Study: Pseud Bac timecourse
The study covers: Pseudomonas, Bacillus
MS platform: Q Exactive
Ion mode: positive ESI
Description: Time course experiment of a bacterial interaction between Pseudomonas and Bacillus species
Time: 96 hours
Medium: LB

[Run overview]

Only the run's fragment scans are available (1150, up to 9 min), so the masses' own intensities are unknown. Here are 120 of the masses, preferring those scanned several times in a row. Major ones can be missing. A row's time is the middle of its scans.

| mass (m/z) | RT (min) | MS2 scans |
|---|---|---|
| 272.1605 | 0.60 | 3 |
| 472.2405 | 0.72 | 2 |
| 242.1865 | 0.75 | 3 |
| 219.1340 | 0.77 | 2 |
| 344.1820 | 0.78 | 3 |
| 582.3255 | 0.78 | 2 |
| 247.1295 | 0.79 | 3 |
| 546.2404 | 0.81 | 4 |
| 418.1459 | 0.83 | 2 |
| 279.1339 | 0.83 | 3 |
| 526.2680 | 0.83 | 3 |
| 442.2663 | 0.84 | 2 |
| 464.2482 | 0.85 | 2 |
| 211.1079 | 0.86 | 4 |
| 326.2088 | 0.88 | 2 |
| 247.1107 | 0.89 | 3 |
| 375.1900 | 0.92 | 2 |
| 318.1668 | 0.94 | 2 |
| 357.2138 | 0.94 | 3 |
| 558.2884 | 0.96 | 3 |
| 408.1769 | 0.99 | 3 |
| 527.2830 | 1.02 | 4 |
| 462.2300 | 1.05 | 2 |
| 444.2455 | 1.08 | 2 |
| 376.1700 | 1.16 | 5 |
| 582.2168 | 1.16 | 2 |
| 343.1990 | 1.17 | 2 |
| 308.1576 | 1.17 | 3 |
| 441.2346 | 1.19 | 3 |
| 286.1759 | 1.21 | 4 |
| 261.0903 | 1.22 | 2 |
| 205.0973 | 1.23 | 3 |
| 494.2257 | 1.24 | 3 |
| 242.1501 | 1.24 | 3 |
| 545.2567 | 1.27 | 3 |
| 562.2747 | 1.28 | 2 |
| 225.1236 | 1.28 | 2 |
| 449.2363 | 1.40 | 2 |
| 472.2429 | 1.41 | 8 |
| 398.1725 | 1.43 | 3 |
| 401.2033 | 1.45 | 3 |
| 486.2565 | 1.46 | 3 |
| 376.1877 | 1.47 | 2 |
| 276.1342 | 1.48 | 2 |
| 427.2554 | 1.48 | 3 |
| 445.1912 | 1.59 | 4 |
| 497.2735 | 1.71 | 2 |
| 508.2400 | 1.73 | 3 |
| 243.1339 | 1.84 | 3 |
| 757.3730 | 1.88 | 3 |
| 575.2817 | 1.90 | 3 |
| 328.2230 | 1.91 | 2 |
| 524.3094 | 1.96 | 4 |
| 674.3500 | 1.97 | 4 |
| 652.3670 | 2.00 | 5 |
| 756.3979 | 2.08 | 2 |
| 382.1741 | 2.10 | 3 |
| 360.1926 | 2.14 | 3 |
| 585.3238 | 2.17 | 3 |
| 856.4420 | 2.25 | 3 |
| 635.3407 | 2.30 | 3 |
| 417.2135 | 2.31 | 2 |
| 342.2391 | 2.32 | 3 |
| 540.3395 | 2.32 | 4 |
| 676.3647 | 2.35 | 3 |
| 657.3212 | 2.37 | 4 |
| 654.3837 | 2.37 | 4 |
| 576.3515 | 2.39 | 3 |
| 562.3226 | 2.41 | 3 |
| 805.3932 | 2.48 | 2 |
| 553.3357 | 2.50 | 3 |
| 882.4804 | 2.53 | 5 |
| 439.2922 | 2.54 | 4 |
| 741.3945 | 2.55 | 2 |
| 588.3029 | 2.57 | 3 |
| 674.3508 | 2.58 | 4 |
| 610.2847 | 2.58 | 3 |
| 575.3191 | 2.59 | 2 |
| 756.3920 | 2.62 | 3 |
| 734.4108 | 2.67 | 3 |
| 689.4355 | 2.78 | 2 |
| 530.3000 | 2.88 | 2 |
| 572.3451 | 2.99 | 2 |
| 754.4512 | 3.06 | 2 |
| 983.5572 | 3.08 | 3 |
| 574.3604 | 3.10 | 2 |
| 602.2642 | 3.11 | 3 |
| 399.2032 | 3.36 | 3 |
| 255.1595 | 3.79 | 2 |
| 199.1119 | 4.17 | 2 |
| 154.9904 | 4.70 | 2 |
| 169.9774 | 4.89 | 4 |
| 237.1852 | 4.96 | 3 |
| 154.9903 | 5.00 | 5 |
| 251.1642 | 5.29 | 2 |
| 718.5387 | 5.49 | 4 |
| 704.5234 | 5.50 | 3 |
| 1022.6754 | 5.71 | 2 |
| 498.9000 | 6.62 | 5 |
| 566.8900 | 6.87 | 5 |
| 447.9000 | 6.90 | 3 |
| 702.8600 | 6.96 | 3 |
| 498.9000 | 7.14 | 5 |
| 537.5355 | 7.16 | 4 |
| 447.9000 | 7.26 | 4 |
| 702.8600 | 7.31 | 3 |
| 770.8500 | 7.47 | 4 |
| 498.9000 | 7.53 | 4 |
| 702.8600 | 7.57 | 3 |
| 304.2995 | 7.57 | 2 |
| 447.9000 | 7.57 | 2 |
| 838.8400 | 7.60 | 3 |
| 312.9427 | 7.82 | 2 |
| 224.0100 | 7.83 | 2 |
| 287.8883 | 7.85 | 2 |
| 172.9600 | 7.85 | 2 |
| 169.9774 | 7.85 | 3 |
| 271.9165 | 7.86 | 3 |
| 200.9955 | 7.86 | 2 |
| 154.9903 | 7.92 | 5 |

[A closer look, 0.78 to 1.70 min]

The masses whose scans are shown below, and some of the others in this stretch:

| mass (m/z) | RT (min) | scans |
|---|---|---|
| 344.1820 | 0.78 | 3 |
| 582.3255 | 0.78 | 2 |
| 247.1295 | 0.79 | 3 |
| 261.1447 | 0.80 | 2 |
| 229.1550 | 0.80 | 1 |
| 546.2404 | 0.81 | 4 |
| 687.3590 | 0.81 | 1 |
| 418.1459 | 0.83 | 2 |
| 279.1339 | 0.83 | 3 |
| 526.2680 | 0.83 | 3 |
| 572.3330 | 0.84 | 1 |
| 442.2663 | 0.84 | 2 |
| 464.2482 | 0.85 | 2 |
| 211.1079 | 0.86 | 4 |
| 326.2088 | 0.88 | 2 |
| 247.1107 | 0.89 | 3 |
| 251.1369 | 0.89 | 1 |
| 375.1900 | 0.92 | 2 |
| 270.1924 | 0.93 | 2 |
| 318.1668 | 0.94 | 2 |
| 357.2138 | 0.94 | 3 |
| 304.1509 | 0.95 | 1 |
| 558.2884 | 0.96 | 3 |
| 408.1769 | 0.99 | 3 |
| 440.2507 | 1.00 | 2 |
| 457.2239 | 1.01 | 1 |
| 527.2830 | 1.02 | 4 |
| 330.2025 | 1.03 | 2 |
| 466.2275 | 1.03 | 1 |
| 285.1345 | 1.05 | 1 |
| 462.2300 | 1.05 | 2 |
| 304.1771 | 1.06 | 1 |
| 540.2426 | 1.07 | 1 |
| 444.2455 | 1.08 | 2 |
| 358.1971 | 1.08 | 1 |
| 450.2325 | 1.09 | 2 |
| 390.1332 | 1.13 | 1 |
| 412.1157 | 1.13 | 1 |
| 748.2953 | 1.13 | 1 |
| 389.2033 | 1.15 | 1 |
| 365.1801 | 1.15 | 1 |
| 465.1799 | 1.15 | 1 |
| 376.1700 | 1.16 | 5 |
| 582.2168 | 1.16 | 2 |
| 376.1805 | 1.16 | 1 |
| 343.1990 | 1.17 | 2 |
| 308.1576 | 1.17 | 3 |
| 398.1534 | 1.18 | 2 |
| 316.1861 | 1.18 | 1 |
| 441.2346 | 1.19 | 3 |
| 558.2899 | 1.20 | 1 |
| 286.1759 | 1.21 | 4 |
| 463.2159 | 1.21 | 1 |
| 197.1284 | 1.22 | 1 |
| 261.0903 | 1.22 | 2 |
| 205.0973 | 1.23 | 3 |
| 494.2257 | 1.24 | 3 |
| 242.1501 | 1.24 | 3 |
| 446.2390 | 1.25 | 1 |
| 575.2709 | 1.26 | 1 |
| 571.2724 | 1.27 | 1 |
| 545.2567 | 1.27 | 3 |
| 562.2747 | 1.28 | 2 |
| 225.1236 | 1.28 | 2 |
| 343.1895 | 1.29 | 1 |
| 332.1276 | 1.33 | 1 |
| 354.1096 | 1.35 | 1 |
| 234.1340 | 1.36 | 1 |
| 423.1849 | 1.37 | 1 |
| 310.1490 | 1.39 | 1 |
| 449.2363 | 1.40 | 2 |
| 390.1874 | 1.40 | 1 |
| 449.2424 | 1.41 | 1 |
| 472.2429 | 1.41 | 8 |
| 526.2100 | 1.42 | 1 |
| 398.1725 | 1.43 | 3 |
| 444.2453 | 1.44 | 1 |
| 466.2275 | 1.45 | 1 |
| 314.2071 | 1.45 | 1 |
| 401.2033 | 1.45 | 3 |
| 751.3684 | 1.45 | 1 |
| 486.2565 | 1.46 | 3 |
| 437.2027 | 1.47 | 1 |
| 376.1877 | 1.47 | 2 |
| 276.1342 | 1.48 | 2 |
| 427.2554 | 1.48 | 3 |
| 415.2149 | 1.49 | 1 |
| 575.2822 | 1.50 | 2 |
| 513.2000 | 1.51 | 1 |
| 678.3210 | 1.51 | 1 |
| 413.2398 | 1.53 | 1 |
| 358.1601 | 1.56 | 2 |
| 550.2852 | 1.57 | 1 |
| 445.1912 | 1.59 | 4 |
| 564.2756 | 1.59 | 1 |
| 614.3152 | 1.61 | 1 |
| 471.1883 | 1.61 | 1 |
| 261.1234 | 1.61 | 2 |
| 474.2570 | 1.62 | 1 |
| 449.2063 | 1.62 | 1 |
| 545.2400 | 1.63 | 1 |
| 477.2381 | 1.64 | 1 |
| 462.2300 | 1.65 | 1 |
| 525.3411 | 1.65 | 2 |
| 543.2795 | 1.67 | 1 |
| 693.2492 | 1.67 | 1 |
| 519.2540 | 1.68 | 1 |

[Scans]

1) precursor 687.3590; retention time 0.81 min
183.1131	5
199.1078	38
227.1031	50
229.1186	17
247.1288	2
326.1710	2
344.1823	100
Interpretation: Ion formula probably C30H51N6O12+. Estimated probability 0.83.
Assigned peaks:
- 344.1823 = C15H26N3O6+
- 229.1186 = C10H17N2O4+
- 199.1078 = C9H15N2O3+
- 183.1131 = C9H15N2O2+

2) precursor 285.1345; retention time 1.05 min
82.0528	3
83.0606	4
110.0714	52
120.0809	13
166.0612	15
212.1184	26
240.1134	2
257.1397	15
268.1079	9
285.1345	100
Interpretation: Likely CYCLO(-HIS-PHE), O=C1NC(Cc2cnc[nH]2)C(=O)NC1Cc1ccccc1 or a close isomer (C15H16N4O2, [M+H]+). Estimated probability 0.71. Class: Carboxylic acids and derivatives.
Assigned peaks:
- 285.1345 = C15H17N4O2+ (precursor)
- 268.1079 = C15H14N3O2+ (loss of NH3)
- 257.1397 = C14H17N4O+ (loss of CO)
- 240.1134 = C14H14N3O+ (loss of CH3NO)
- 212.1184 = C13H14N3+ (loss of C2H3NO2)
- 166.0612 = C7H8N3O2+ (loss of C8H9N)
- 120.0809 = C8H10N+ (loss of C7H7N3O2)
- 110.0714 = C5H8N3+ (loss of C10H9NO2)
- 83.0606 = C4H7N2+

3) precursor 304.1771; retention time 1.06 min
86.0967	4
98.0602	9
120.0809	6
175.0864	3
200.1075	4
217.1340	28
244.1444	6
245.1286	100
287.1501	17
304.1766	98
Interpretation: Likely N=C(N)NCCCC1NC(=O)C(Cc2ccccc2)NC1=O or a close isomer (C15H21N5O2, [M+H]+). Estimated probability 0.75.
Assigned peaks:
- 304.1766 = C15H22N5O2+ (precursor)
- 287.1501 = C15H19N4O2+ (loss of NH3)
- 245.1286 = C14H17N2O2+ (loss of CH5N3)
- 244.1444 = C14H18N3O+ (loss of CH4N2O)
- 217.1340 = C13H17N2O+ (loss of C2H5N3O)
- 200.1075 = C13H14NO+ (loss of C2H8N4O)
- 120.0809 = C8H10N+ (loss of C7H12N4O2)
- 98.0602 = C5H8NO+
- 86.0967 = C5H12N+

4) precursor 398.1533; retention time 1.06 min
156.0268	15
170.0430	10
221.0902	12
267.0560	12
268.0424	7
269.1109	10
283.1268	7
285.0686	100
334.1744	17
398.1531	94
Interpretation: [M+Na]+ of C15H25N3O8; a weak lead is Asp-Ile-Glu, CCC(C)C(NC(=O)C(N)CC(=O)O)C(=O)NC(CCC(=O)O)C(=O)O or something close to it. Estimated probability 0.51. Class: Polypeptides.
Assigned peaks:
- 398.1531 = C15H25N3NaO8+ (precursor)
- 285.0686 = C9H14N2NaO7+ (loss of C6H11NO)
- 283.1268 = C11H20N2NaO5+ (loss of C4H5NO3)
- 269.1109 = C10H18N2NaO5+ (loss of C5H7NO3)
- 268.0424 = C9H11NNaO7+ (loss of C6H14N2O)
- 221.0902 = C9H14N2NaO3+ (loss of C6H11NO5)
- 170.0430 = C5H9NNaO4+
- 156.0268 = C4H7NNaO4+

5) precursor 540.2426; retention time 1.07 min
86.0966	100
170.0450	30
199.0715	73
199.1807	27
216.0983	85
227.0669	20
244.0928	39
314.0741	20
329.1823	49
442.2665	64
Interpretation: Likely formula C20H38N5O10P ([M+H]+, ion C20H39N5O10P+). Estimated probability 0.84.
Assigned peaks:
- 442.2665 = C20H36N5O6+ (loss of H3PO4)
- 314.0741 = C8H17N3O8P+
- 244.0928 = C9H14N3O5+
- 216.0983 = C8H14N3O4+
- 199.1807 = C11H23N2O+
- 199.0715 = C8H11N2O4+
- 170.0450 = C7H8NO4+
- 86.0966 = C5H12N+

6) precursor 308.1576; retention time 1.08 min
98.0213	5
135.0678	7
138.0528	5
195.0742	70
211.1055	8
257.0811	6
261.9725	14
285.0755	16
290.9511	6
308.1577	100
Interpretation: Likely formula C13H23N3O4 ([M+Na]+, ion C13H23N3NaO4+). Estimated probability 0.88.
Assigned peaks:
- 308.1577 = C13H23N3NaO4+ (precursor)
- 211.1055 = C8H16N2NaO3+ (loss of C5H7NO)
- 195.0742 = C7H12N2NaO3+ (loss of C6H11NO)
- 138.0528 = C5H9NNaO2+ (loss of C8H14N2O2)
- 98.0213 = C2H5NNaO2+

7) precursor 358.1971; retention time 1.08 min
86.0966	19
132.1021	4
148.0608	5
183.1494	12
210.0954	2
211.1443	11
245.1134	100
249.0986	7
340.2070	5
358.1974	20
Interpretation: [M+H]+ of C16H27N3O6; a weak lead is Ile-Pro-Glu, CCC(C)C(N)C(=O)N1CCCC1C(=O)NC(CCC(=O)O)C(=O)O or something close to it. Estimated probability 0.52.
Assigned peaks:
- 358.1974 = C16H28N3O6+ (precursor)
- 245.1134 = C10H17N2O5+ (loss of C6H11NO)
- 211.1443 = C11H19N2O2+ (loss of C5H9NO4)
- 183.1494 = C10H19N2O+ (loss of C6H9NO5)
- 148.0608 = C5H10NO4+
- 132.1021 = C6H14NO2+
- 86.0966 = C5H12N+
Chance of each structure for C16H27N3O6 [M+H]+:
- Ile-Pro-Glu, CCC(C)C(N)C(=O)N1CCCC1C(=O)NC(CCC(=O)O)C(=O)O (0.20)
- Leu-Pro-Glu, CC(C)CC(N)C(=O)N1CCCC1C(=O)NC(CCC(=O)O)C(=O)O (0.16)
- not listed (0.64)

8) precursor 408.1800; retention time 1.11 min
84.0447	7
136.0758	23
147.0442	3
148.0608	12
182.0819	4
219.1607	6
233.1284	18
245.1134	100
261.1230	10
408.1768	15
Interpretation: Ranked ion formulas (unconfirmed): C16H30N3O7S+ 0.16. Fragments with one fitting formula: 136.0758 C8H10NO+, 84.0447 C4H6NO+. Often a marker: 136.0758 (tyrosine immonium); isomers are possible.

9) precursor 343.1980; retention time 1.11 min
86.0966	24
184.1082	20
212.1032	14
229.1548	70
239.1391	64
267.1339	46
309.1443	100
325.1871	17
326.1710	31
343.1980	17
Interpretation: Ion formula probably C15H27N4O5+. Estimated probability 0.77.
Assigned peaks:
- 343.1980 = C15H27N4O5+ (precursor)
- 326.1710 = C15H24N3O5+ (loss of NH3)
- 325.1871 = C15H25N4O4+ (loss of H2O)
- 267.1339 = C13H19N2O4+ (loss of C2H8N2O)
- 239.1391 = C12H19N2O3+ (loss of C3H8N2O2)
- 229.1548 = C11H21N2O3+ (loss of C4H6N2O2)
- 212.1032 = C9H14N3O3+ (loss of C6H13NO2)
- 184.1082 = C8H14N3O2+ (loss of C7H13NO3)
- 86.0966 = C5H12N+

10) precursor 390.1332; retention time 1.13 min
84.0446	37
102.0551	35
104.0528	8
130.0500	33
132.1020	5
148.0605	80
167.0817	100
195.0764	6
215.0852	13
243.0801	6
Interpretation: Composition C15H24N3O7S+; not identified further. Estimated probability 0.99. Class: Polypeptides.
Assigned peaks:
- 243.0801 = C10H15N2O3S+ (loss of C5H9NO4)
- 215.0852 = C9H15N2O2S+ (loss of C6H9NO5)
- 195.0764 = C9H11N2O3+ (loss of C6H13NO4S)
- 167.0817 = C8H11N2O2+
- 148.0605 = C5H10NO4+
- 132.1020 = C6H14NO2+
- 130.0500 = C5H8NO3+
- 104.0528 = C4H10NS+
- 102.0551 = C4H8NO2+
- 84.0446 = C4H6NO+
Chance of each structure:
- Glu-Met-Glu, CSCCC(NC(=O)C(N)CCC(=O)O)C(=O)NC(CCC(=O)O)C(=O)O as [M+H-H2O]+ (0.24)
- CSCCC(NC(=O)C1CCC(=O)N1)C(=O)NC(CCC(=O)O)C(=O)O as [M+H]+ (in silico) (0.13)
- not listed (0.63)

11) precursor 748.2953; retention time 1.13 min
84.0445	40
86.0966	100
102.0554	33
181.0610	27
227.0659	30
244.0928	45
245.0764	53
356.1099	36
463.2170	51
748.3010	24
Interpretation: Fragments with one fitting formula: 102.0554 C4H8NO2+, 86.0966 C5H12N+, 84.0445 C4H6NO+. Often a marker: 86.0966 (leucine or isoleucine immonium), 84.0445 (glutamate or glutamine fragment); isomers are possible.

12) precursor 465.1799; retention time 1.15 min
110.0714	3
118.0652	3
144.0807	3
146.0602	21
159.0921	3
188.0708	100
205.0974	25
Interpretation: Ion formula probably C21H29N4O6S+. Estimated probability 0.61.
Assigned peaks:
- 205.0974 = C11H13N2O2+
- 188.0708 = C11H10NO2+
- 146.0602 = C9H8NO+
Chance of each structure for C21H28N4O6S [M+H]+:
- CSCCC(NC(=O)C(N)CCC(=O)O)C(=O)NC(Cc1c[nH]c2ccccc12)C(=O)O (0.15)
- CSCCC(N)C(=O)NC(CCC(=O)O)C(=O)NC(Cc1c[nH]c2ccccc12)C(=O)O (0.10)
- not listed (0.75)

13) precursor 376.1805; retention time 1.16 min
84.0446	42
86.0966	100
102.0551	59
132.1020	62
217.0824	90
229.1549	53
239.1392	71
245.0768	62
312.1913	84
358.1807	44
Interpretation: Fragments with one fitting formula: 132.1020 C6H14NO2+, 102.0551 C4H8NO2+, 86.0966 C5H12N+, 84.0446 C4H6NO+. Often a marker: 86.0966 (leucine or isoleucine immonium), 84.0446 (glutamate or glutamine fragment); isomers are possible.

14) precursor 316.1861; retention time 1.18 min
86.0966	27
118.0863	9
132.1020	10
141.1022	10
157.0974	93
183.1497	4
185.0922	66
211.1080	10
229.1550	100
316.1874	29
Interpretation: Likely formula C14H25N3O5 ([M+H]+, ion C14H26N3O5+). Estimated probability 0.99.
Assigned peaks:
- 316.1874 = C14H26N3O5+ (precursor)
- 229.1550 = C11H21N2O3+ (loss of C3H5NO2)
- 211.1080 = C10H15N2O3+ (loss of C4H11NO2)
- 185.0922 = C8H13N2O3+ (loss of C6H13NO2)
- 157.0974 = C7H13N2O2+ (loss of C7H13NO3)
- 141.1022 = C7H13N2O+ (loss of C7H13NO4)
- 132.1020 = C6H14NO2+ (loss of C8H12N2O3)
- 118.0863 = C5H12NO2+ (loss of C9H14N2O3)
- 86.0966 = C5H12N+

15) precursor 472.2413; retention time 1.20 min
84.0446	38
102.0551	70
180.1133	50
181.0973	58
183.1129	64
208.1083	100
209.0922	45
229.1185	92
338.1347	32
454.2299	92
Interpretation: Likely formula C20H33N5O8 ([M+H]+, ion C20H34N5O8+). Estimated probability 0.72.
Assigned peaks:
- 454.2299 = C20H32N5O7+ (loss of H2O)
- 338.1347 = C15H20N3O6+ (loss of C5H14N2O2)
- 229.1185 = C10H17N2O4+
- 209.0922 = C10H13N2O3+
- 208.1083 = C10H14N3O2+
- 183.1129 = C9H15N2O2+
- 181.0973 = C9H13N2O2+
- 180.1133 = C9H14N3O+
- 102.0551 = C4H8NO2+
- 84.0446 = C4H6NO+
Chance of each structure for C20H33N5O8 [M+H]+:
- CC(C)C(NC(=O)C(CCC(=O)O)NC(=O)C1CCCN1C(=O)C(N)CCC(N)=O)C(=O)O (in silico) (0.13)
- CC(C)C(NC(=O)C(CCC(=O)O)NC(=O)C(CCC(N)=O)NC(=O)C1CCCN1)C(=O)O (in silico) (0.03)
- not listed (0.84)

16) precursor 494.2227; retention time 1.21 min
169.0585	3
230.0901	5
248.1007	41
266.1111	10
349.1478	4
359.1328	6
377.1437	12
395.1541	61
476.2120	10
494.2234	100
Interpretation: Likely formula C20H33N5O8 ([M+Na]+, ion C20H33N5NaO8+). Estimated probability 0.82.
Assigned peaks:
- 494.2234 = C20H33N5NaO8+ (precursor)
- 476.2120 = C20H31N5NaO7+ (loss of H2O)
- 395.1541 = C15H24N4NaO7+ (loss of C5H9NO)
- 377.1437 = C15H22N4NaO6+ (loss of C5H11NO2)
- 359.1328 = C15H20N4NaO5+ (loss of C5H13NO3)
- 349.1478 = C14H22N4NaO5+ (loss of C6H11NO3)
- 266.1111 = C10H17N3NaO4+
- 248.1007 = C10H15N3NaO3+
- 230.0901 = C10H13N3NaO2+
- 169.0585 = C5H10N2NaO3+

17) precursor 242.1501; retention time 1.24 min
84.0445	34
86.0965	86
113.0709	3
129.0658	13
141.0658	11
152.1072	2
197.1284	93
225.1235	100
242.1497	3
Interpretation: [M+H]+ of C11H19N3O3; a weak lead is CC(C)CC1NC(=O)C(CCC(N)=O)NC1=O or something close to it. Estimated probability 0.64. Class: Carboxylic acids and derivatives.
Assigned peaks:
- 242.1497 = C11H20N3O3+ (precursor)
- 225.1235 = C11H17N2O3+ (loss of NH3)
- 197.1284 = C10H17N2O2+ (loss of CH3NO)
- 141.0658 = C6H9N2O2+ (loss of C5H11NO)
- 129.0658 = C5H9N2O2+ (loss of C6H11NO)
- 86.0965 = C5H12N+ (loss of C6H8N2O3)
- 84.0445 = C4H6NO+ (loss of C7H14N2O2)

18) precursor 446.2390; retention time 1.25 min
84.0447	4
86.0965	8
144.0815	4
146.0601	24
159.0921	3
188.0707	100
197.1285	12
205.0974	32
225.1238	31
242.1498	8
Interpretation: Likely formula C22H31N5O5 ([M+H]+, ion C22H32N5O5+). Estimated probability 1.00.
Assigned peaks:
- 242.1498 = C11H20N3O3+
- 225.1238 = C11H17N2O3+
- 205.0974 = C11H13N2O2+
- 197.1285 = C10H17N2O2+
- 188.0707 = C11H10NO2+
- 146.0601 = C9H8NO+
- 86.0965 = C5H12N+
- 84.0447 = C4H6NO+
Chance of each structure for C22H31N5O5 [M+H]+:
- CC(C)CC(NC(=O)C(N)CCC(N)=O)C(=O)NC(Cc1c[nH]c2ccccc12)C(=O)O (0.25)
- CCC(C)C(NC(=O)C(N)CCC(N)=O)C(=O)NC(Cc1c[nH]c2ccccc12)C(=O)O (0.06)
- CC(C)CC(N)C(=O)NC(CCC(N)=O)C(=O)NC(Cc1c[nH]c2ccccc12)C(=O)O (0.05)
- not listed (0.64)

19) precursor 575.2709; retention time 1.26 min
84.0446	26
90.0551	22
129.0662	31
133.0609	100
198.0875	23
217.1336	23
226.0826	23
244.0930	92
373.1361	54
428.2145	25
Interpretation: Likely formula C23H38N6O11 ([M+H]+, ion C23H39N6O11+). This scan alone may not settle the call. Estimated probability 0.85.
Assigned peaks:
- 373.1361 = C14H21N4O8+
- 244.0930 = C9H14N3O5+
- 226.0826 = C9H12N3O4+
- 217.1336 = C13H17N2O+
- 198.0875 = C8H12N3O3+
- 133.0609 = C4H9N2O3+
- 129.0662 = C5H9N2O2+
- 90.0551 = C3H8NO2+
- 84.0446 = C4H6NO+

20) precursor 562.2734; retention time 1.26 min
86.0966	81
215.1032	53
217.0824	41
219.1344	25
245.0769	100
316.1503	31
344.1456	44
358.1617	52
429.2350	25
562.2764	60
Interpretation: Fragments with one fitting formula: 86.0966 C5H12N+. Often a marker: 86.0966 (leucine or isoleucine immonium); isomers are possible.

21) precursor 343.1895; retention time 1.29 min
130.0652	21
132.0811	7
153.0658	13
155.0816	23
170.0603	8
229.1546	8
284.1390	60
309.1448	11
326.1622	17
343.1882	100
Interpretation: [M+H]+ of C17H22N6O2; a weak lead is NC(N)=NCCCC1NC(=O)C(Cc2c[nH]c3ccccc23)NC1=O or something close to it. Estimated probability 0.54. Class: Indoles and derivatives.
Assigned peaks:
- 343.1882 = C17H23N6O2+ (precursor)
- 326.1622 = C17H20N5O2+ (loss of NH3)
- 309.1448 = C16H17N6O+
- 284.1390 = C16H18N3O2+ (loss of CH5N3)
- 170.0603 = C11H8NO+ (loss of C6H15N5O)
- 155.0816 = C7H11N2O2+ (loss of C10H12N4)
- 153.0658 = C7H9N2O2+ (loss of C10H14N4)
- 132.0811 = C9H10N+
- 130.0652 = C9H8N+

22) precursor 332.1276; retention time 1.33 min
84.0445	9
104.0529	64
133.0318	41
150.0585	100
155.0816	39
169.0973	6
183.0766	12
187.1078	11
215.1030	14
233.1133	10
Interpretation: [M+H-H2O]+ of C13H23N3O6S; a weak lead is Glu-Ala-Met, CSCCC(NC(=O)C(C)NC(=O)C(N)CCC(=O)O)C(=O)O or something close to it. Estimated probability 0.50.
Assigned peaks:
- 233.1133 = C9H17N2O5+ (loss of C4H5NS)
- 215.1030 = C9H15N2O4+ (loss of C4H7NOS)
- 187.1078 = C8H15N2O3+ (loss of C5H7NO2S)
- 183.0766 = C8H11N2O3+ (loss of C5H11NO2S)
- 169.0973 = C8H13N2O2+ (loss of C5H9NO3S)
- 155.0816 = C7H11N2O2+ (loss of C6H11NO3S)
- 150.0585 = C5H12NO2S+ (loss of C8H10N2O3)
- 133.0318 = C5H9O2S+ (loss of C8H13N3O3)
- 104.0529 = C4H10NS+
- 84.0445 = C4H6NO+
Chance of each structure:
- Glu-Ala-Met, CSCCC(NC(=O)C(C)NC(=O)C(N)CCC(=O)O)C(=O)O as [M+H-H2O]+ (0.29)
- CSCCC(NC(=O)C(C)NC(=O)C1CCC(=O)N1)C(=O)O as [M+H]+ (in silico) (0.10)
- not listed (0.61)

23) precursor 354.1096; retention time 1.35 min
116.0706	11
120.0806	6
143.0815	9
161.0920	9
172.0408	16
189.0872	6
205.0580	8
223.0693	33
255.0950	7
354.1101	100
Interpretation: Likely formula C13H21N3O5S ([M+Na]+, ion C13H21N3NaO5S+). Estimated probability 0.98.
Assigned peaks:
- 354.1101 = C13H21N3NaO5S+ (precursor)
- 255.0950 = C9H16N2NaO5+ (loss of C4H5NS)
- 223.0693 = C8H12N2NaO4+ (loss of C5H9NOS)
- 205.0580 = C8H10N2NaO3+ (loss of C5H11NO2S)
- 189.0872 = C7H13N2O4+ (loss of C6H8NNaOS)
- 172.0408 = C5H11NNaO2S+ (loss of C8H10N2O3)
- 161.0920 = C6H13N2O3+ (loss of C7H8NNaO2S)
- 143.0815 = C6H11N2O2+
- 120.0806 = C8H10N+
- 116.0706 = C5H10NO2+
Chance of each structure for C13H21N3O5S [M+Na]+:
- CSCCC(NC(=O)C(C)NC(=O)C1CCC(=O)N1)C(=O)O (in silico) (0.19)
- not listed (0.81)

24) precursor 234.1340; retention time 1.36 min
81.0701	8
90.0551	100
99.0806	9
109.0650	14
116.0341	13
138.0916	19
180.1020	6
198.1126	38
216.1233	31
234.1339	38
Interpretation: Likely formula C10H19NO5 ([M+H]+, ion C10H20NO5+). Estimated probability 1.00.
Assigned peaks:
- 234.1339 = C10H20NO5+ (precursor)
- 216.1233 = C10H18NO4+ (loss of H2O)
- 198.1126 = C10H16NO3+ (loss of 2 H2O)
- 180.1020 = C10H14NO2+ (loss of 3 H2O)
- 138.0916 = C8H12NO+
- 116.0341 = C4H6NO3+ (loss of C6H14O2)
- 109.0650 = C7H9O+
- 99.0806 = C6H11O+ (loss of C4H9NO4)
- 90.0551 = C3H8NO2+ (loss of C7H12O3)
- 81.0701 = C6H9+ (loss of C4H11NO5)
Chance of each structure for C10H19NO5 [M+H]+:
- CC(O)C(C)(C)C(O)C(=O)NCCC(=O)O (0.20)
- CCC(C)(CO)C(O)C(=O)NCCC(=O)O (in silico) (0.10)
- CC(C)(CCO)C(O)C(=O)NCCC(=O)O (0.03)
- not listed (0.67)

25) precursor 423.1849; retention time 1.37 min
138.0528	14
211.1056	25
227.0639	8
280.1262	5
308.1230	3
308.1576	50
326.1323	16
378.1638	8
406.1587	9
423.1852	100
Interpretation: Likely formula C17H28N4O7 ([M+Na]+, ion C17H28N4NaO7+). Estimated probability 0.99.
Assigned peaks:
- 423.1852 = C17H28N4NaO7+ (precursor)
- 406.1587 = C17H25N3NaO7+ (loss of NH3)
- 378.1638 = C16H25N3NaO6+ (loss of CH3NO)
- 326.1323 = C12H21N3NaO6+ (loss of C5H7NO)
- 308.1576 = C13H23N3NaO4+ (loss of C4H5NO3)
- 280.1262 = C11H19N3NaO4+ (loss of C6H9NO3)
- 227.0639 = C7H12N2NaO5+ (loss of C10H16N2O2)
- 211.1056 = C8H16N2NaO3+
- 138.0528 = C5H9NNaO2+
Chance of each structure for C17H28N4O7 [M+Na]+:
- CC(NC(=O)CC(N)C(=O)O)C(=O)NC(C(=O)N1CCCC1C(=O)O)C(C)C (in silico) (0.16)
- CC(NC(=O)C(N)CC(=O)O)C(=O)NC(C(=O)N1CCCC1C(=O)O)C(C)C (in silico) (0.05)
- not listed (0.79)

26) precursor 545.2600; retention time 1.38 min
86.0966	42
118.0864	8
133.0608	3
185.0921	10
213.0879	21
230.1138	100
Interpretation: Ion formula probably C22H37N6O10+. This scan alone may not settle the call. Estimated probability 0.66.
Assigned peaks:
- 230.1138 = C9H16N3O4+
- 185.0921 = C8H13N2O3+
- 118.0864 = C5H12NO2+
- 86.0966 = C5H12N+

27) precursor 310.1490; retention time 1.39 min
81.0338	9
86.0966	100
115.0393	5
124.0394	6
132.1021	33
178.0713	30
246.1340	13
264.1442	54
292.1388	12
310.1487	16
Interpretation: Likely formula C12H23NO8 ([M+H]+, ion C12H24NO8+). Estimated probability 1.00. Class: Carboxylic acids and derivatives.
Assigned peaks:
- 310.1487 = C12H24NO8+ (precursor)
- 292.1388 = C12H22NO7+ (loss of H2O)
- 264.1442 = C11H22NO6+ (loss of CH2O2)
- 246.1340 = C11H20NO5+ (loss of CH2O2 + H2O)
- 178.0713 = C6H12NO5+ (loss of C6H12O3)
- 132.1021 = C6H14NO2+ (loss of C6H10O6)
- 124.0394 = C6H6NO2+
- 115.0393 = C5H7O3+ (loss of C7H17NO5)
- 86.0966 = C5H12N+
- 81.0338 = C5H5O+
Chance of each structure for C12H23NO8 [M+H]+:
- CCC(C)C(NC(=O)C(O)C(O)C(O)C(O)CO)C(=O)O (in silico) (0.16)
- CC(C)CC(NC(=O)C(O)C(O)C(O)C(O)CO)C(=O)O (0.12)
- not listed (0.72)

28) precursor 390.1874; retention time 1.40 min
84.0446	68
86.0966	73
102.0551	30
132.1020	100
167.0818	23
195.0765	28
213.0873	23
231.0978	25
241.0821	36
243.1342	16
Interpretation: [M+H]+ of C16H27N3O8; a weak lead is Glu-Glu-Leu, CC(C)CC(NC(=O)C(CCC(=O)O)NC(=O)C(N)CCC(=O)O)C(=O)O or something close to it. Estimated probability 0.52. Class: Polypeptides.
Assigned peaks:
- 243.1342 = C11H19N2O4+ (loss of C5H9NO4)
- 241.0821 = C10H13N2O5+ (loss of C6H15NO3)
- 231.0978 = C9H15N2O5+ (loss of C7H13NO3)
- 213.0873 = C9H13N2O4+ (loss of C7H15NO4)
- 195.0765 = C9H11N2O3+ (loss of C7H17NO5)
- 167.0818 = C8H11N2O2+
- 132.1020 = C6H14NO2+
- 102.0551 = C4H8NO2+
- 86.0966 = C5H12N+
- 84.0446 = C4H6NO+
Chance of each structure for C16H27N3O8 [M+H]+:
- Glu-Glu-Leu, CC(C)CC(NC(=O)C(CCC(=O)O)NC(=O)C(N)CCC(=O)O)C(=O)O (0.34)
- Glu-Glu-Ile, CCC(C)C(NC(=O)C(CCC(=O)O)NC(=O)C(N)CCC(=O)O)C(=O)O (0.10)
- not listed (0.56)

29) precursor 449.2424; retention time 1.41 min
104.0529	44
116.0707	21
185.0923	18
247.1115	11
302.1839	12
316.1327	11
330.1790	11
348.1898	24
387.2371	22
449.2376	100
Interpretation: Fragments with one fitting formula: 116.0707 C5H10NO2+.

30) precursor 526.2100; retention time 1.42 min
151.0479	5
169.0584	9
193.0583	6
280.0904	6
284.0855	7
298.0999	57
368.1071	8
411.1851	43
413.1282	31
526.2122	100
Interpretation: Likely formula C20H33N5O10 ([M+Na]+, ion C20H33N5NaO10+). Estimated probability 0.88.
Assigned peaks:
- 526.2122 = C20H33N5NaO10+ (precursor)
- 413.1282 = C14H22N4NaO9+ (loss of C6H11NO)
- 411.1851 = C16H28N4NaO7+ (loss of C4H5NO3)
- 368.1071 = C13H19N3NaO8+ (loss of C7H14N2O2)
- 284.0855 = C9H15N3NaO6+
- 280.0904 = C10H15N3NaO5+
- 193.0583 = C7H10N2NaO3+
- 169.0584 = C5H10N2NaO3+
- 151.0479 = C5H8N2NaO2+

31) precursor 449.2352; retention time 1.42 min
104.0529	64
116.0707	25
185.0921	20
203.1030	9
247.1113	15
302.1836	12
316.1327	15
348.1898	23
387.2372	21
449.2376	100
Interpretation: Likely formula C20H34N4O6 ([M+Na]+, ion C20H34N4NaO6+). Estimated probability 0.88. Class: Polypeptides. This scan alone may not settle the call.
Assigned peaks:
- 449.2376 = C20H34N4NaO6+ (precursor)
- 387.2372 = C19H32N4NaO3+ (loss of CH2O3)
- 348.1898 = C16H27N3NaO4+ (loss of C4H7NO2)
- 302.1836 = C15H25N3NaO2+ (loss of C5H9NO4)
- 247.1113 = C18H15O+
- 203.1030 = C8H15N2O4+
- 185.0921 = C8H13N2O3+
- 116.0707 = C5H10NO2+

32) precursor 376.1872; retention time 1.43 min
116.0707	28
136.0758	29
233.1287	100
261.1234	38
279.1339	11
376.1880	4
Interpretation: Likely Pro-Tyr-Pro, O=C(NC(Cc1ccc(O)cc1)C(=O)N1CCCC1C(=O)O)C1CCCN1 or a close isomer (C19H25N3O5, [M+H]+). Estimated probability 0.73.
Assigned peaks:
- 376.1880 = C19H26N3O5+ (precursor)
- 279.1339 = C14H19N2O4+ (loss of C5H7NO)
- 261.1234 = C14H17N2O3+ (loss of C5H9NO2)
- 233.1287 = C13H17N2O2+ (loss of C6H9NO3)
- 136.0758 = C8H10NO+
- 116.0707 = C5H10NO2+

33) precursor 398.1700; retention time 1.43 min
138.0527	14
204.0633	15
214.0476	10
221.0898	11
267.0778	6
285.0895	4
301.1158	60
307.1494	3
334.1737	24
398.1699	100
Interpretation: [M+Na]+ of C19H25N3O5; a weak lead is Pro-Tyr-Pro, O=C(NC(Cc1ccc(O)cc1)C(=O)N1CCCC1C(=O)O)C1CCCN1 or something close to it. Another ion of the same compound would help confirm this. Estimated probability 0.67.
Assigned peaks:
- 398.1699 = C19H25N3NaO5+ (precursor)
- 301.1158 = C14H18N2NaO4+ (loss of C5H7NO)
- 221.0898 = C9H14N2NaO3+ (loss of C10H11NO2)
- 214.0476 = C10H9NNaO3+ (loss of C9H16N2O2)
- 204.0633 = C9H11NNaO3+ (loss of C10H14N2O2)
- 138.0527 = C5H9NNaO2+

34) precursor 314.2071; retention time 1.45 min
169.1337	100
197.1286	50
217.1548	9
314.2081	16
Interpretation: Likely Pro-Val-Val, CC(C)C(NC(=O)C(NC(=O)C1CCCN1)C(C)C)C(=O)O or a close isomer (C15H27N3O4, [M+H]+). Estimated probability 0.79. Class: Polypeptides.
Assigned peaks:
- 314.2081 = C15H28N3O4+ (precursor)
- 217.1548 = C10H21N2O3+ (loss of C5H7NO)
- 197.1286 = C10H17N2O2+ (loss of C5H11NO2)
- 169.1337 = C9H17N2O+ (loss of C6H11NO3)

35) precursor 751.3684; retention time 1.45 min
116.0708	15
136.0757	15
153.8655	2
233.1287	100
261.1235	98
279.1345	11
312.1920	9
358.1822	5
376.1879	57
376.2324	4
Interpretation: Appears at about the same time as scan 32, and the two masses fit one molecule, C19H25N3O5, as [M+H]+ there and [2M+H]+ here. So this ion is probably C38H51N6O10+.
Assigned peaks:
- 376.1879 = C19H26N3O5+
- 312.1920 = C15H26N3O4+
- 261.1235 = C14H17N2O3+
- 233.1287 = C13H17N2O2+
- 136.0757 = C8H10NO+
- 116.0708 = C5H10NO2+

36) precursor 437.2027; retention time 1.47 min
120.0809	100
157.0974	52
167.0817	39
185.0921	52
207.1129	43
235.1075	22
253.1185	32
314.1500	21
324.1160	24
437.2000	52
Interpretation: Fragments with one fitting formula: 167.0817 C8H11N2O2+, 157.0974 C7H13N2O2+, 120.0809 C8H10N+. Often a marker: 120.0809 (phenylalanine immonium); isomers are possible.

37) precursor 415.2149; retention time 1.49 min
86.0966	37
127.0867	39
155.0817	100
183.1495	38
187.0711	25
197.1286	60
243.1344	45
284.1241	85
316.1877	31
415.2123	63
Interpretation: Fragments with one fitting formula: 155.0817 C7H11N2O2+, 127.0867 C6H11N2O+, 86.0966 C5H12N+. Often a marker: 86.0966 (leucine or isoleucine immonium); isomers are possible.

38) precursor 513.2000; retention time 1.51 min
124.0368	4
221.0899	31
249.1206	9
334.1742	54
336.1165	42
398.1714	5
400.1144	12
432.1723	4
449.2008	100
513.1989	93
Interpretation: Likely formula C20H34N4O8S ([M+Na]+, ion C20H34N4NaO8S+). Estimated probability 0.97.
Assigned peaks:
- 513.1989 = C20H34N4NaO8S+ (precursor)
- 449.2008 = C19H30N4NaO7+ (loss of CH4OS)
- 400.1144 = C14H23N3NaO7S+ (loss of C6H11NO)
- 398.1714 = C16H29N3NaO5S+ (loss of C4H5NO3)
- 336.1165 = C13H19N3NaO6+ (loss of C7H15NO2S)
- 334.1742 = C15H25N3NaO4+ (loss of C5H9NO4S)
- 221.0899 = C9H14N2NaO3+

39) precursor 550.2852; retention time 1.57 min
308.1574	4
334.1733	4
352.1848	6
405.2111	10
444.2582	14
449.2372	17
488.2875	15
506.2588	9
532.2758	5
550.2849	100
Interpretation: Likely formula C24H41N5O8 ([M+Na]+, ion C24H41N5NaO8+). Estimated probability 1.00. Class: Polypeptides.
Assigned peaks:
- 550.2849 = C24H41N5NaO8+ (precursor)
- 532.2758 = C24H39N5NaO7+ (loss of H2O)
- 449.2372 = C20H34N4NaO6+ (loss of C4H7NO2)
- 405.2111 = C18H30N4NaO5+ (loss of C6H11NO3)
- 352.1848 = C15H27N3NaO5+ (loss of C9H14N2O3)

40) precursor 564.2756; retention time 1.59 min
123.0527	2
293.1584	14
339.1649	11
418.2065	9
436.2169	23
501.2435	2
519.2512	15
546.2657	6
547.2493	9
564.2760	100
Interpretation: Likely formula C23H39N7O8 ([M+Na]+, ion C23H39N7NaO8+). Estimated probability 0.99. Class: Polypeptides.
Assigned peaks:
- 564.2760 = C23H39N7NaO8+ (precursor)
- 547.2493 = C23H36N6NaO8+ (loss of NH3)
- 546.2657 = C23H37N7NaO7+ (loss of H2O)
- 501.2435 = C22H34N6NaO6+ (loss of CH5NO2)
- 123.0527 = C4H8N2NaO+

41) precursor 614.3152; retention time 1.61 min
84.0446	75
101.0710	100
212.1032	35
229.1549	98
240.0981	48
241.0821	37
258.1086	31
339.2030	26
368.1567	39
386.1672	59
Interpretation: Likely formula C26H43N7O10 ([M+H]+, ion C26H44N7O10+). Estimated probability 0.99. Class: Polypeptides.
Assigned peaks:
- 386.1672 = C15H24N5O7+
- 258.1086 = C10H16N3O5+
- 241.0821 = C10H13N2O5+
- 240.0981 = C10H14N3O4+
- 229.1549 = C11H21N2O3+
- 212.1032 = C9H14N3O3+
- 101.0710 = C4H9N2O+
- 84.0446 = C4H6NO+

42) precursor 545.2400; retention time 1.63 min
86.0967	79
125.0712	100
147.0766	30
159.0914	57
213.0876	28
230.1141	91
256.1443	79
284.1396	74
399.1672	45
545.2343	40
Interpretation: Fragments with one fitting formula: 159.0914 C10H11N2+, 147.0766 C5H11N2O3+, 125.0712 C6H9N2O+, 86.0967 C5H12N+. Often a marker: 159.0914 (tryptophan immonium), 86.0967 (leucine or isoleucine immonium); isomers are possible.

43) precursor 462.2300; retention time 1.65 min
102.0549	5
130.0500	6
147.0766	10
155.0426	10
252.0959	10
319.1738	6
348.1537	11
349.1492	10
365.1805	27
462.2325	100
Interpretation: Likely formula C20H33N5O6 ([M+Na]+, ion C20H33N5NaO6+). Estimated probability 0.98.
Assigned peaks:
- 462.2325 = C20H33N5NaO6+ (precursor)
- 348.1537 = C15H23N3NaO5+ (loss of C5H10N2O)
- 319.1738 = C14H24N4NaO3+ (loss of C6H9NO3)
- 252.0959 = C9H15N3NaO4+
- 155.0426 = C4H8N2NaO3+
- 147.0766 = C5H11N2O3+
- 130.0500 = C5H8NO3+
- 102.0549 = C4H8NO2+

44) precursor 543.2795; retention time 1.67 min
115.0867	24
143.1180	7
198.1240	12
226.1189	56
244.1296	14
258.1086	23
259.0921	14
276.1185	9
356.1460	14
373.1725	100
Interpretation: Likely formula C23H38N6O9 ([M+H]+, ion C23H39N6O9+). Estimated probability 1.00.
Assigned peaks:
- 373.1725 = C15H25N4O7+ (loss of C8H14N2O2)
- 356.1460 = C15H22N3O7+ (loss of C8H17N3O2)
- 276.1185 = C10H18N3O6+
- 259.0921 = C10H15N2O6+
- 258.1086 = C10H16N3O5+
- 244.1296 = C10H18N3O4+
- 226.1189 = C10H16N3O3+
- 198.1240 = C9H16N3O2+
- 143.1180 = C7H15N2O+
- 115.0867 = C5H11N2O+
Chance of each structure for C23H38N6O9 [M+H]+:
- CCC(C)C(NC(=O)CN)C(=O)N1CCCC1C(=O)NC(CCC(N)=O)C(=O)NC(CCC(=O)O)C(=O)O (in silico) (0.12)
- CC(C)CC(NC(=O)CN)C(=O)N1CCCC1C(=O)NC(CCC(N)=O)C(=O)NC(CCC(=O)O)C(=O)O (in silico) (0.09)
- not listed (0.79)

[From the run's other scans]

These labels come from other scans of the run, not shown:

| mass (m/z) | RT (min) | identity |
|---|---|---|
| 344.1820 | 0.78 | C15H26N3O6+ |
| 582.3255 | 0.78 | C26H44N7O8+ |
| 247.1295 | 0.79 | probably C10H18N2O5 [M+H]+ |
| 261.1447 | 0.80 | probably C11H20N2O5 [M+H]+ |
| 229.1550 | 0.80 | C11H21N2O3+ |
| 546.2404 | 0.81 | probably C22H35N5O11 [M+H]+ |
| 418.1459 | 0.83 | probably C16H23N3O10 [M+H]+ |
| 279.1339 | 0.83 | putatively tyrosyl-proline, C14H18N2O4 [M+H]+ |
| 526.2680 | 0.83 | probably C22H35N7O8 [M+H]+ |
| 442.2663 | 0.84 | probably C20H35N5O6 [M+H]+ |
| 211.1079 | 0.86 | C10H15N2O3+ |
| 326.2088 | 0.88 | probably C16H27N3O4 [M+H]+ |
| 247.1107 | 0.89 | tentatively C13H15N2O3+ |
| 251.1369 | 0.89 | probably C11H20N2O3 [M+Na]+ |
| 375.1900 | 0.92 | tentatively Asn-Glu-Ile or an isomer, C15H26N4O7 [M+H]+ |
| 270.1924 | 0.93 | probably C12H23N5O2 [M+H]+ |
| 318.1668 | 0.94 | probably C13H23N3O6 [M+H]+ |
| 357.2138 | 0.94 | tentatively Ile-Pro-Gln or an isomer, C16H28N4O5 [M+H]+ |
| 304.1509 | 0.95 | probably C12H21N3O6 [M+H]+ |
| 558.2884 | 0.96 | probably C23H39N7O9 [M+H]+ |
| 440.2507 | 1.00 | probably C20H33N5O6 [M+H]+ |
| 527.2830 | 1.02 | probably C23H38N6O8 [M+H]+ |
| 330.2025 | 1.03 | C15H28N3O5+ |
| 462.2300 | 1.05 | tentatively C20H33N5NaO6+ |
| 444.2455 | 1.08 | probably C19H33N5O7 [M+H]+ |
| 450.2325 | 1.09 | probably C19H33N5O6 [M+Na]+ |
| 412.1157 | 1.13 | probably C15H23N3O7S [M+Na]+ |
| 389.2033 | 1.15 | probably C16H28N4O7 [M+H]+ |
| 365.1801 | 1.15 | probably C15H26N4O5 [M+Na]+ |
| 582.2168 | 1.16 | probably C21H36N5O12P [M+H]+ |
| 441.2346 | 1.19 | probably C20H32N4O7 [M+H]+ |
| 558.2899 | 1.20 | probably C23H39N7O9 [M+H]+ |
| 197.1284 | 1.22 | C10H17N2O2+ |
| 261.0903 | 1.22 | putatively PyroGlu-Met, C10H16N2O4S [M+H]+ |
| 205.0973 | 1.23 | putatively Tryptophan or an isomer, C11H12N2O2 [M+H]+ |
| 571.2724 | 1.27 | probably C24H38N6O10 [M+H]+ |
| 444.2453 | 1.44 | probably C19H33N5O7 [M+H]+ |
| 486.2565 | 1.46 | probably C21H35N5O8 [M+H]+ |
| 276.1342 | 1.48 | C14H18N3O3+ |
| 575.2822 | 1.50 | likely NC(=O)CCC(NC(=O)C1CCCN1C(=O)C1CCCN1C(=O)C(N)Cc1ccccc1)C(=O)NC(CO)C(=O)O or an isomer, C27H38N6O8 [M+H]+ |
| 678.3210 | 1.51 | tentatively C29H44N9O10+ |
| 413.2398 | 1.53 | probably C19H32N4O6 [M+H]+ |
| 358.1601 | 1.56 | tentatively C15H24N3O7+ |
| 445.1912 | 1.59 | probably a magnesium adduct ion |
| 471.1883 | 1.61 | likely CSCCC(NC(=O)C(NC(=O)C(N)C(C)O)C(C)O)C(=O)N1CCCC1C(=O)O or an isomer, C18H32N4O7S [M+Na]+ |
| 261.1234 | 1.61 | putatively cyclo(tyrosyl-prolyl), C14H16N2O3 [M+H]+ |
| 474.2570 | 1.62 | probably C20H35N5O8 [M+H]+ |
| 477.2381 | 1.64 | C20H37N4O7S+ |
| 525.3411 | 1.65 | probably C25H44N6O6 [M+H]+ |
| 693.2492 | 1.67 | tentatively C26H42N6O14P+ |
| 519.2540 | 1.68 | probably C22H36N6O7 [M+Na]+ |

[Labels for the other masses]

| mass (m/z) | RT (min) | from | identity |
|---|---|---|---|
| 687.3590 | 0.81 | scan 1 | tentatively C30H51N6O12+ |
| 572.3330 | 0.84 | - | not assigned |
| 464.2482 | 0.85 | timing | probably [M+Na]+ of the molecule that gives 442.2663 (C20H35N5O6) |
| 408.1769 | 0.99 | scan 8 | not assigned |
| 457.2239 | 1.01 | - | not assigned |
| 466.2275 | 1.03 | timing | probably [M+Na]+ of the molecule that gives 444.2455 (C19H33N5O7) |
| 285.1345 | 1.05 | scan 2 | likely CYCLO(-HIS-PHE) or an isomer, C15H16N4O2 [M+H]+ |
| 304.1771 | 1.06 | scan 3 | likely N=C(N)NCCCC1NC(=O)C(Cc2ccccc2)NC1=O or an isomer, C15H21N5O2 [M+H]+ |
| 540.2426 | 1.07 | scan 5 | probably C20H38N5O10P [M+H]+ |
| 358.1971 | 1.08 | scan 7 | tentatively Ile-Pro-Glu or an isomer, C16H27N3O6 [M+H]+ |
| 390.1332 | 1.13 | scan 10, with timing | probably [M+H]+ of the molecule that gives 412.1157 (C15H23N3O7S) |
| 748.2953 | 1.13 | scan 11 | not assigned |
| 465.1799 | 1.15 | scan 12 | tentatively C21H29N4O6S+ |
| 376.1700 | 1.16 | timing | probably [M+H]+ of the molecule that gives 398.1534 (tentatively Asp-Ile-Glu or an isomer) |
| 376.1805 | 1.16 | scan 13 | not assigned |
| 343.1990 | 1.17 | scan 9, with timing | probably [M+H]+ of the molecule that gives 365.1801 (C15H26N4O5) |
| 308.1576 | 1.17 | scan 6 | probably C13H23N3O4 [M+Na]+ |
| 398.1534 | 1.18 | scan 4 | tentatively Asp-Ile-Glu or an isomer, C15H25N3O8 [M+Na]+ |
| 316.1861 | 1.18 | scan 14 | probably C14H25N3O5 [M+H]+ |
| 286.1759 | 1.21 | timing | probably [M+H]+ of the molecule that gives 308.1576 (C13H23N3O4) |
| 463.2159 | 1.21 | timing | probably [M+Na]+ of the molecule that gives 441.2346 (C20H32N4O7) |
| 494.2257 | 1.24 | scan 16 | probably C20H33N5O8 [M+Na]+ |
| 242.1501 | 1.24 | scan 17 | tentatively CC(C)CC1NC(=O)C(CCC(N)=O)NC1=O or an isomer, C11H19N3O3 [M+H]+ |
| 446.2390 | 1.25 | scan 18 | probably C22H31N5O5 [M+H]+ |
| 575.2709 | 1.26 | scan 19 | probably C23H38N6O11 [M+H]+ |
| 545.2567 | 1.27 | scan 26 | tentatively C22H37N6O10+ |
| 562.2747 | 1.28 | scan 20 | not assigned |
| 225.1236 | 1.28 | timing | probably [M+H-NH3]+ of the molecule that gives 242.1501 (tentatively CC(C)CC1NC(=O)C(CCC(N)=O)NC1=O or an isomer) |
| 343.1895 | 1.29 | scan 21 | tentatively NC(N)=NCCCC1NC(=O)C(Cc2c[nH]c3ccccc23)NC1=O or an isomer, C17H22N6O2 [M+H]+ |
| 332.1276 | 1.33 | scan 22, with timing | tentatively Glu-Ala-Met or an isomer, C13H23N3O6S [M+H-H2O]+, though it may just be [M+H]+ of the molecule that gives 354.1096 (C13H21N3O5S) |
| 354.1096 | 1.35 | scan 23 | probably C13H21N3O5S [M+Na]+ |
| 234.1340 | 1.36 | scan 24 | probably C10H19NO5 [M+H]+ |
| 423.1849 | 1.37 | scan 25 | probably C17H28N4O7 [M+Na]+ |
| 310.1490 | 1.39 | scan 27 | probably C12H23NO8 [M+H]+ |
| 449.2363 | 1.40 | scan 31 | probably C20H34N4O6 [M+Na]+ |
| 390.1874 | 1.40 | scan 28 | tentatively Glu-Glu-Leu or an isomer, C16H27N3O8 [M+H]+ |
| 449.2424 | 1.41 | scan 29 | not assigned |
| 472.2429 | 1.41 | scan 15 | probably C20H33N5O8 [M+H]+ |
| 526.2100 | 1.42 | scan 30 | probably C20H33N5O10 [M+Na]+ |
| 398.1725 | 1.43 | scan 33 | tentatively Pro-Tyr-Pro or an isomer, C19H25N3O5 [M+Na]+ |
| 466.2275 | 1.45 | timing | probably [M+Na]+ of the molecule that gives 444.2453 (C19H33N5O7) |
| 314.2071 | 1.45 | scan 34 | likely Pro-Val-Val or an isomer, C15H27N3O4 [M+H]+ |
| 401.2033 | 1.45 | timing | probably [M+H]+ of the molecule that gives 423.1849 (C17H28N4O7) |
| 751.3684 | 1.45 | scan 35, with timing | probably [2M+H]+ of the molecule that gives 376.1877 (likely Pro-Tyr-Pro or an isomer) |
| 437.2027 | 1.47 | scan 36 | not assigned |
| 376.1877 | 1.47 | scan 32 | likely Pro-Tyr-Pro or an isomer, C19H25N3O5 [M+H]+ |
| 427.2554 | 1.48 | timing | probably [M+H]+ of the molecule that gives 449.2363 (C20H34N4O6) |
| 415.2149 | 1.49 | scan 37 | not assigned |
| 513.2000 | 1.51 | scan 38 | probably C20H34N4O8S [M+Na]+ |
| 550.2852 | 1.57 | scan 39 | probably C24H41N5O8 [M+Na]+ |
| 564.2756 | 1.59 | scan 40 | probably C23H39N7O8 [M+Na]+ |
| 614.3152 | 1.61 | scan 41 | probably C26H43N7O10 [M+H]+ |
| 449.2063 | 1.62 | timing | probably [M+H]+ of the molecule that gives 471.1883 (C18H32N4O7S) |
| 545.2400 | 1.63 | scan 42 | not assigned |
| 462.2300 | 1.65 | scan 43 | probably C20H33N5O6 [M+Na]+ |
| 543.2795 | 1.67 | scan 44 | probably C23H38N6O9 [M+H]+ |

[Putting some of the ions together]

- At 0.84 min, 2 masses probably come from one molecule, C20H35N5O6: 442.2663 [M+H]+ and 464.2482 [M+Na]+.
- At 1.08 min, 2 masses probably come from one molecule, C19H33N5O7: 444.2455 [M+H]+ and 466.2275 [M+Na]+.
- At 1.13 min, 2 masses probably come from one molecule, C15H23N3O7S: 412.1157 [M+Na]+ and 390.1332 [M+H]+.
- At 1.15 min, 2 masses probably come from one molecule, C15H26N4O5: 365.1801 [M+Na]+ and 343.1990 [M+H]+.
- At 1.17 min, 2 masses probably come from one molecule, C13H23N3O4: 308.1576 [M+Na]+ and 286.1759 [M+H]+.
- At 1.18 min, 2 masses probably come from one molecule, tentatively Asp-Ile-Glu or an isomer (C15H25N3O8): 398.1534 [M+Na]+ and 376.1700 [M+H]+.
- At 1.19 min, 2 masses probably come from one molecule, C20H32N4O7: 441.2346 [M+H]+ and 463.2159 [M+Na]+.
- At 1.24 min, 2 masses probably come from one molecule, tentatively CC(C)CC1NC(=O)C(CCC(N)=O)NC1=O or an isomer (C11H19N3O3): 242.1501 [M+H]+ and 225.1236 [M+H-NH3]+.
- At 1.37 min, 2 masses probably come from one molecule, C17H28N4O7: 423.1849 [M+Na]+ and 401.2033 [M+H]+.
- At 1.40 min, 2 masses probably come from one molecule, C20H34N4O6: 449.2363 [M+Na]+ and 427.2554 [M+H]+.
- At 1.44 min, 2 masses probably come from one molecule, C19H33N5O7: 444.2453 [M+H]+ and 466.2275 [M+Na]+.
- At 1.47 min, 2 masses probably come from one molecule, likely Pro-Tyr-Pro or an isomer (C19H25N3O5): 376.1877 [M+H]+ and 751.3684 [2M+H]+.
- At 1.61 min, 2 masses probably come from one molecule, likely CSCCC(NC(=O)C(NC(=O)C(N)C(C)O)C(C)O)C(=O)N1CCCC1C(=O)O or an isomer (C18H32N4O7S): 471.1883 [M+Na]+ and 449.2063 [M+H]+.